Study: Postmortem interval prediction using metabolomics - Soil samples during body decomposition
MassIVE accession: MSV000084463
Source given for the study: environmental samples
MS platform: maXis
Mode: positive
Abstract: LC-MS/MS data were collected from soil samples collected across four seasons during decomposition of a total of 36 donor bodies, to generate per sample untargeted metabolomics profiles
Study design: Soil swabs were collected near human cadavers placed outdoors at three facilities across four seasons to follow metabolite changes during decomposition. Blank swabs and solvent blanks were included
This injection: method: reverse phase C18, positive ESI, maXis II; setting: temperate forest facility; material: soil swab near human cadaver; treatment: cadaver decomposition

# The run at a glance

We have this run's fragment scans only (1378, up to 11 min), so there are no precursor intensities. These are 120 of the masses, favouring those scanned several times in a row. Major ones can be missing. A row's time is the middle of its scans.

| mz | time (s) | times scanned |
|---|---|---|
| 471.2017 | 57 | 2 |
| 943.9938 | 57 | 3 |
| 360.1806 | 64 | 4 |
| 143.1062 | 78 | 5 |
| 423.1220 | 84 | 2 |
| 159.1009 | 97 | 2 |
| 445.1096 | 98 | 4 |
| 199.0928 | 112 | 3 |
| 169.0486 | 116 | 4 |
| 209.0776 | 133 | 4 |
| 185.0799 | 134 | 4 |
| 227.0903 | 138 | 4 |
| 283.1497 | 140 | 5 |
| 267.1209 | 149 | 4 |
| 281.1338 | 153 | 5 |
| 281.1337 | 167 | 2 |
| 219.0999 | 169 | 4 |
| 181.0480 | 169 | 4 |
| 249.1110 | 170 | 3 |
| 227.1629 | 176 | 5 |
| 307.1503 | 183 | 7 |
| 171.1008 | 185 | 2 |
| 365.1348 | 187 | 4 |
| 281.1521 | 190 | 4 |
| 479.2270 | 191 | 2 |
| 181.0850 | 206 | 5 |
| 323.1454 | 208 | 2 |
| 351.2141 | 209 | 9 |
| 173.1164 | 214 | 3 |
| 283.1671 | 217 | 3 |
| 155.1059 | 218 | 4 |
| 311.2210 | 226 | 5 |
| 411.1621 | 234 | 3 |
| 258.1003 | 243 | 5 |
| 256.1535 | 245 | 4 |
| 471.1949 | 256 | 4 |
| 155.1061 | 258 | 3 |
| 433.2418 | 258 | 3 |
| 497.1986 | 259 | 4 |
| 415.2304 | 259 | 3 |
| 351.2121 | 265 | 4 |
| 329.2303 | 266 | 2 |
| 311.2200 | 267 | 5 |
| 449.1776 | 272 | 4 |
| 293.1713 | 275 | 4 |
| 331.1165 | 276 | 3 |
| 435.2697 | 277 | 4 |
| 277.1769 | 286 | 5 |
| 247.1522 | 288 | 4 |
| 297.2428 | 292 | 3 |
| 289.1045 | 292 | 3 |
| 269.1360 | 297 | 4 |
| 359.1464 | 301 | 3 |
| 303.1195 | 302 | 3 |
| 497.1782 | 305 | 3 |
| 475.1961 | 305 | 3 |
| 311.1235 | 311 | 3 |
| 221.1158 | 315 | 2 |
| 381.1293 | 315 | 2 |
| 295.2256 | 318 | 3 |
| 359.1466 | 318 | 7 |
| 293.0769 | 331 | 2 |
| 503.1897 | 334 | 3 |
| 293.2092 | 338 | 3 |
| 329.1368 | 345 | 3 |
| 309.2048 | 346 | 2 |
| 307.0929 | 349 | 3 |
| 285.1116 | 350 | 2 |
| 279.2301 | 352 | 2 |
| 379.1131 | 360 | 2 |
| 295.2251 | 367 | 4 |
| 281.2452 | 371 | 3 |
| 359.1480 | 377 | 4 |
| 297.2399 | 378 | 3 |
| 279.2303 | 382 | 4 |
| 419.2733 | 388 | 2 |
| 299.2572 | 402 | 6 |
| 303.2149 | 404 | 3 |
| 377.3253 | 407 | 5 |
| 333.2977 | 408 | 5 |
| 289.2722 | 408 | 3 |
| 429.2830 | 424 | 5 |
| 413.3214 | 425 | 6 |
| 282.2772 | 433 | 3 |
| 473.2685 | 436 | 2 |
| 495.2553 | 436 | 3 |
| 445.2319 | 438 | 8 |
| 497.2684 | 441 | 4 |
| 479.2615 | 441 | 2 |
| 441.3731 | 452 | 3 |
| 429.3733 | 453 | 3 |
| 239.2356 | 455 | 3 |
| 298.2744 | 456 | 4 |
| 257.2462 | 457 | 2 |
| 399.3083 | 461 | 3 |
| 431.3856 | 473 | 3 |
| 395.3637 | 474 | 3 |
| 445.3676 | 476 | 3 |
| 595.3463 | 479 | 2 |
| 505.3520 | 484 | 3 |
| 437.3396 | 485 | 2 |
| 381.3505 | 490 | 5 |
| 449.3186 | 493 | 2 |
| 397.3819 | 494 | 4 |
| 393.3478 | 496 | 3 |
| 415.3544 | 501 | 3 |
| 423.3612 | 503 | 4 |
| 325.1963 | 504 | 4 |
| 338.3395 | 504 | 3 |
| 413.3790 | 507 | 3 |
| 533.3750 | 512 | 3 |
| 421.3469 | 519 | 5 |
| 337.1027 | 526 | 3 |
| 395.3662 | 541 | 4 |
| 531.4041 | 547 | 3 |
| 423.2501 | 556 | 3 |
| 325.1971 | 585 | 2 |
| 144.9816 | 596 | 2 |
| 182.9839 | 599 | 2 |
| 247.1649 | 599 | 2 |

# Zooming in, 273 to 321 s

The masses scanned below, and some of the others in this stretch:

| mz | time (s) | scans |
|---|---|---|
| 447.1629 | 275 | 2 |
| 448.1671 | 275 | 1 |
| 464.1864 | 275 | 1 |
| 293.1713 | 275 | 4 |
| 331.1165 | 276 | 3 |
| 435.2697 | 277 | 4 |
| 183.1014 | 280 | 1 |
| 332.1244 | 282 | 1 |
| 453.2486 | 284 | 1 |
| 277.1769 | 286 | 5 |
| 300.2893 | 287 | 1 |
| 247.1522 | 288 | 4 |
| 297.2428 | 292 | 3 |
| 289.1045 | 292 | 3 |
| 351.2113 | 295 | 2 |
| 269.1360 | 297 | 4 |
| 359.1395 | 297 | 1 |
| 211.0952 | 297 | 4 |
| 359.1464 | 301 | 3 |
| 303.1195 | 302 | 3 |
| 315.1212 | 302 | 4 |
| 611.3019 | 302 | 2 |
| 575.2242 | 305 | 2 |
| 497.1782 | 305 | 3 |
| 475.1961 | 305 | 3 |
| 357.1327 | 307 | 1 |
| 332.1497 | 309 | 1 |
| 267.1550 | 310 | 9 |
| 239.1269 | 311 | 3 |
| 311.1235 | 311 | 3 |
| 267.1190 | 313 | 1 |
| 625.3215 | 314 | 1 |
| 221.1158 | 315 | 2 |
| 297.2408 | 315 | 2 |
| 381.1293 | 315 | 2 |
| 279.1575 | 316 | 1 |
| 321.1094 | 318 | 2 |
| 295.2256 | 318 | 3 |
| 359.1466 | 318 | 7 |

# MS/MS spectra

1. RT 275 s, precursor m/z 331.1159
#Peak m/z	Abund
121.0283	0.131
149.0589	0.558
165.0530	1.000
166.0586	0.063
Likely formula C18H18O6 ([M+H]+, ion C18H19O6+).
Structure candidates for C18H18O6 [M+H]+, most likely first:
0.17 O=C(OCCOCCOC(=O)c1ccc(O)cc1)c1ccccc1 (in silico)
0.06 O=C(OCCOCCOC(=O)c1ccccc1O)c1ccccc1 (in silico)
0.77 something else

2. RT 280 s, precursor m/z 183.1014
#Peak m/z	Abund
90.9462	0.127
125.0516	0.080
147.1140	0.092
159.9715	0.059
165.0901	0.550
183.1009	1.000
Likely formula C10H14O3 ([M+H]+, ion C10H15O3+).
Structure candidates for C10H14O3 [M+H]+, most likely first:
0.07 1-(3,4-dimethoxyphenyl)ethanol, COc1ccc(C(C)O)cc1OC
0.04 spiro[1,3-dioxolane-2,5'-bicyclo[4.2.0]octane]-2'-one, O=C1CCC2(OCCO2)C2CCC12
0.89 something else

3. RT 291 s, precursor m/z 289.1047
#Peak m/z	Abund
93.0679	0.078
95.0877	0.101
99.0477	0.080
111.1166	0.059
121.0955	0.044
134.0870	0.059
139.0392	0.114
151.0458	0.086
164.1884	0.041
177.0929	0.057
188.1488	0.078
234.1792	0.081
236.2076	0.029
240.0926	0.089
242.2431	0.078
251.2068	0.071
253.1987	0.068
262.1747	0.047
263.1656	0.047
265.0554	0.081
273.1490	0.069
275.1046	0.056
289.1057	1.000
Fragments with one fitting formula: 121.0955 C4H13N2O2+, 111.1166 C8H15+.

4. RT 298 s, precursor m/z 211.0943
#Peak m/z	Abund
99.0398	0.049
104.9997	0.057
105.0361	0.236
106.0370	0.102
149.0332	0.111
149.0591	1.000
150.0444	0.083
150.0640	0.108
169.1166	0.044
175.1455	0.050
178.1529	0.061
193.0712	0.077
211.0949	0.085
Likely formula C11H14O4 ([M+H]+, ion C11H15O4+). A better scan would help confirm this.
Structure candidates for C11H14O4 [M+H]+, most likely first:
0.45 2-(2-Hydroxyethoxy)ethyl benzoate, O=C(OCCOCCO)c1ccccc1
0.03 2-(1-hydroxyethoxy)ethyl benzoate, CC(O)OCCOC(=O)c1ccccc1
0.52 something else

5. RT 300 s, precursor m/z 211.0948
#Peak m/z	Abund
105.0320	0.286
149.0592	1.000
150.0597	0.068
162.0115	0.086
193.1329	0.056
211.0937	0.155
Likely 2-(2-Hydroxyethoxy)ethyl benzoate, O=C(OCCOCCO)c1ccccc1 (C11H14O4, [M+H]+). Class: Benzene and substituted derivatives.
Structure candidates for C11H14O4 [M+H]+, most likely first:
0.75 2-(2-Hydroxyethoxy)ethyl benzoate, O=C(OCCOCCO)c1ccccc1
0.25 something else

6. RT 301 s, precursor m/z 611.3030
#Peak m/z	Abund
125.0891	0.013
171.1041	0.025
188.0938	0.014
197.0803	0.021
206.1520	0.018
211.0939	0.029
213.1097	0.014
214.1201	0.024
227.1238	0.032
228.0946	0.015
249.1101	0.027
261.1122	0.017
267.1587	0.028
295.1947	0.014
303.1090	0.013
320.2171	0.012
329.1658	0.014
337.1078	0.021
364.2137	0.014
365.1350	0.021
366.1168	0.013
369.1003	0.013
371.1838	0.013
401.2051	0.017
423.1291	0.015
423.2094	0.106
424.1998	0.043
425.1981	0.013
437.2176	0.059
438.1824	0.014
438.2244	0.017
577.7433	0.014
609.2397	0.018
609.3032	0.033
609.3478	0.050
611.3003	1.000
Composition C29H48NaO12+; not identified further. Another ion of the same compound would help confirm this.

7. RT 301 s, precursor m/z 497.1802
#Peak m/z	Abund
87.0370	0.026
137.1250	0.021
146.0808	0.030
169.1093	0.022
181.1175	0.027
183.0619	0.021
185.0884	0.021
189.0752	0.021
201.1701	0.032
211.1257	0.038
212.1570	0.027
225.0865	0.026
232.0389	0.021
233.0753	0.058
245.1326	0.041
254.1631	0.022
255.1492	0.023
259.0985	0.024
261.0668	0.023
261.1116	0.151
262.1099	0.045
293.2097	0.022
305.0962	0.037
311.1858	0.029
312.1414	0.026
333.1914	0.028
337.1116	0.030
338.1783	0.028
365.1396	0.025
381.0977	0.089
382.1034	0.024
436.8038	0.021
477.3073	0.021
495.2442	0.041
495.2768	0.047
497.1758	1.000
Neutral losses: C5H8O4 to 365.1396. Best ion formula, uncertain: C25H30NaO9+. A better scan would help confirm this.

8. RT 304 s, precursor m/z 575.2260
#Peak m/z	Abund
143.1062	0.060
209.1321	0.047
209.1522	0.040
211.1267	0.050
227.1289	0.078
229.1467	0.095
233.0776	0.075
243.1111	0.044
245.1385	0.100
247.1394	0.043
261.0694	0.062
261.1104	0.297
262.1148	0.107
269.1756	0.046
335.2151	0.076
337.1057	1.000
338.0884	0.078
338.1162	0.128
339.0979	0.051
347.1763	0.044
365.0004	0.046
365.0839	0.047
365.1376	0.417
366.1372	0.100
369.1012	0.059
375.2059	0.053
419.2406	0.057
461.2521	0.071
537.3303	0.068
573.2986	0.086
Likely formula C31H36O9 ([M+Na]+, ion C31H36NaO9+). A better scan would help confirm this.

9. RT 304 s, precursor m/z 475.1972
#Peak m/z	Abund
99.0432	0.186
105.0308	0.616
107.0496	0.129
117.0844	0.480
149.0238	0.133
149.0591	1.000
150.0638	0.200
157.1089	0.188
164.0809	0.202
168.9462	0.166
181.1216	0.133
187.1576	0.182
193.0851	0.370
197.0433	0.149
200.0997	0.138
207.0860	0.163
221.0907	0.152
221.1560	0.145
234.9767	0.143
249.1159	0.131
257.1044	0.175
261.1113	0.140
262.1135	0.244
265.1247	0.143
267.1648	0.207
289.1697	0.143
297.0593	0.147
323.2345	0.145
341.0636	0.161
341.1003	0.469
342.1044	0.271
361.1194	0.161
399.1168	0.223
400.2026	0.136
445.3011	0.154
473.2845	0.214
Best ion formula, uncertain: C25H31O9+. Another ion of the same compound would help confirm this.

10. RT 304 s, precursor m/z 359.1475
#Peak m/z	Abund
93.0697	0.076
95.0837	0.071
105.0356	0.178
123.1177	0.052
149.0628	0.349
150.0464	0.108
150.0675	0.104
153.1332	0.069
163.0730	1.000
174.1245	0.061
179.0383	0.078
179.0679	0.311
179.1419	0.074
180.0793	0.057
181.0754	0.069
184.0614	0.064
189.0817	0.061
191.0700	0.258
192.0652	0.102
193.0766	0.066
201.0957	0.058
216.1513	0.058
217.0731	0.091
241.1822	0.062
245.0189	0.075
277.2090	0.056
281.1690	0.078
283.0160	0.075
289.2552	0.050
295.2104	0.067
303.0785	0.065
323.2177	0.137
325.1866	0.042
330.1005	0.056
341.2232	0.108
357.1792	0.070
Composition C20H23O6+; not identified further. Some main peaks are unassigned, so the spectrum may be mixed.

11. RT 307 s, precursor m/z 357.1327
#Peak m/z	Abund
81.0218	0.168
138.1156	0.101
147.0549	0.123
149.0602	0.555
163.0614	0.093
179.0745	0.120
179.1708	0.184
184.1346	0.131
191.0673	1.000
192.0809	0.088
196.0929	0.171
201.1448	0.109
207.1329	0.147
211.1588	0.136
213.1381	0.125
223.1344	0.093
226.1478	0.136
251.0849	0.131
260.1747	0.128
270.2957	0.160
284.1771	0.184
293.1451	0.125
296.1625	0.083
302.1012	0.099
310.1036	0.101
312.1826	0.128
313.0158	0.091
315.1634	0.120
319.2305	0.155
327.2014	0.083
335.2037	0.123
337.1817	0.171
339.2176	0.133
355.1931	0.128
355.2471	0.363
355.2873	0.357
Best ion formula, uncertain: C20H21O6+. A better scan would help confirm this. Some main peaks are unassigned, so the spectrum may be mixed.

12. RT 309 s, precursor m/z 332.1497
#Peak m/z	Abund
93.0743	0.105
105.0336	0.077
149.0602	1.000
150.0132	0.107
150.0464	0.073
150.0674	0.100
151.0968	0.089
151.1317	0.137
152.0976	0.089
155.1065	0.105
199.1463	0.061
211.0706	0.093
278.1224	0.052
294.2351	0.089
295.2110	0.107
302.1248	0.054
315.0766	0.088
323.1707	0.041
Composition C18H22NO5+; not identified further. A better scan would help confirm this.

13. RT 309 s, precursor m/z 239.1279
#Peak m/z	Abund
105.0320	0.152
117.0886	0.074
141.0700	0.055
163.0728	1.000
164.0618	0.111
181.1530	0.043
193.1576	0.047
Composition C13H19O4+; not identified further. A better scan would help confirm this. Some main peaks are unassigned, so the spectrum may be mixed.

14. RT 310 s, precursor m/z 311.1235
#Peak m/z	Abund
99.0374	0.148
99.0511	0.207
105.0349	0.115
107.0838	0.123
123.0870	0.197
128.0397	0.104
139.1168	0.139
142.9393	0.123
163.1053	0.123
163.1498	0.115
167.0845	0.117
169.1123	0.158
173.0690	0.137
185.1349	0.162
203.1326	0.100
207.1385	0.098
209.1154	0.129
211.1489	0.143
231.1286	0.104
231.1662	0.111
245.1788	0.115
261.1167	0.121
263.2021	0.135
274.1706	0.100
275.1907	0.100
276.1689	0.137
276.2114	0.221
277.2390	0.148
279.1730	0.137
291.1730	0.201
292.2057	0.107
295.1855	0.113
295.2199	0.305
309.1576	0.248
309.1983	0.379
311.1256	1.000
Neutral losses: SO3 to 231.1662.

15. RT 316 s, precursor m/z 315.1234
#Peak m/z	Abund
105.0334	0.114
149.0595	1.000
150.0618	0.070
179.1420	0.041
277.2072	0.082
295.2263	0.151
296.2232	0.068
Likely Diethylene glycol dibenzoate, O=C(OCCOCCOC(=O)c1ccccc1)c1ccccc1 (C18H18O5, [M+H]+). A better scan would help confirm this.
Structure candidates for C18H18O5 [M+H]+, most likely first:
0.83 Diethylene glycol dibenzoate, O=C(OCCOCCOC(=O)c1ccccc1)c1ccccc1
0.17 something else

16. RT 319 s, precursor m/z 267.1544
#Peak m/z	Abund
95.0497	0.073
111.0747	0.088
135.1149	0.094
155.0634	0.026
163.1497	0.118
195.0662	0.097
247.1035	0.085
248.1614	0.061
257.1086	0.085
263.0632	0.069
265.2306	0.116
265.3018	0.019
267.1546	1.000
Neutral losses: C5H8O4 to 135.1149. Fragments with one fitting formula: 163.1497 C12H19+.

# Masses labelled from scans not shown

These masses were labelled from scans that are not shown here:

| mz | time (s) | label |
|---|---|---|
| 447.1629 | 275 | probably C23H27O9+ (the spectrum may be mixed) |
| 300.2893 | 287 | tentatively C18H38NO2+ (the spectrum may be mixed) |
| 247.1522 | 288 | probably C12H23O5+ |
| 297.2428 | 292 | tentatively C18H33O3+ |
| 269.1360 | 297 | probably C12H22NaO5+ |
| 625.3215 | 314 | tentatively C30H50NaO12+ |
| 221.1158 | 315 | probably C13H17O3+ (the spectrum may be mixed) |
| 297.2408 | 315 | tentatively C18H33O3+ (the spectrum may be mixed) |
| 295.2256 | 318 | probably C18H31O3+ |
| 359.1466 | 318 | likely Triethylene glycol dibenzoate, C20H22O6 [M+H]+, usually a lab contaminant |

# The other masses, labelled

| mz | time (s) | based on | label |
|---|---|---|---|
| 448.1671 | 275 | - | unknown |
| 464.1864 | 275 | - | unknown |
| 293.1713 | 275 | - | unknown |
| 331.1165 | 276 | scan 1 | probably C18H18O6 [M+H]+ |
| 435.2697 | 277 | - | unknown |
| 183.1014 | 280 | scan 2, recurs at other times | probably C10H14O3 [M+H]+ (perhaps background, or a peak's tail) |
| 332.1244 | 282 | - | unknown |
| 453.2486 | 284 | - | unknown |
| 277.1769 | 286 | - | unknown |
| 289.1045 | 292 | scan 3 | unknown |
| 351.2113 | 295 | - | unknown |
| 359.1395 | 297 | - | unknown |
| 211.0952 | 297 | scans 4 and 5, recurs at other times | likely 2-(2-Hydroxyethoxy)ethyl benzoate, C11H14O4 [M+H]+, usually a lab contaminant (perhaps background, or a peak's tail) |
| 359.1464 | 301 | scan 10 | probably C20H23O6+ (the spectrum may be mixed) |
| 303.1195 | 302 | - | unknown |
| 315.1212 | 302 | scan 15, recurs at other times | likely Diethylene glycol dibenzoate, C18H18O5 [M+H]+, usually a lab contaminant (perhaps background, or a peak's tail) |
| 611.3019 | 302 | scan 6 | probably C29H48NaO12+ |
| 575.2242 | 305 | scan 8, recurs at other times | probably C31H36O9 [M+Na]+ (perhaps background, or a peak's tail) |
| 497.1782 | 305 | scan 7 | tentatively C25H30NaO9+ |
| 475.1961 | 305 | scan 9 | tentatively C25H31O9+ |
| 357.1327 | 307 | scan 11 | tentatively C20H21O6+ (the spectrum may be mixed) |
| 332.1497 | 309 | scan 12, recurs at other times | probably C18H22NO5+ (perhaps background, or a peak's tail) |
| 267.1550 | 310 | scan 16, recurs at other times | unknown (perhaps background, or a peak's tail) |
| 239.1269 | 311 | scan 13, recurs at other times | probably C13H19O4+ (the spectrum may be mixed) (perhaps background, or a peak's tail) |
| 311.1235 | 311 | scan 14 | unknown |
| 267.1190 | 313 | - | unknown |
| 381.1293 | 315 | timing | probably [M+Na]+ of the molecule that gives 359.1466 (likely Triethylene glycol dibenzoate), usually a lab contaminant |
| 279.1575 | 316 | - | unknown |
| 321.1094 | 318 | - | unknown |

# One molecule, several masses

- At 318 s, 2 masses probably come from one molecule, likely Triethylene glycol dibenzoate (C20H22O6), usually a lab contaminant: 359.1466 [M+H]+ and 381.1293 [M+Na]+.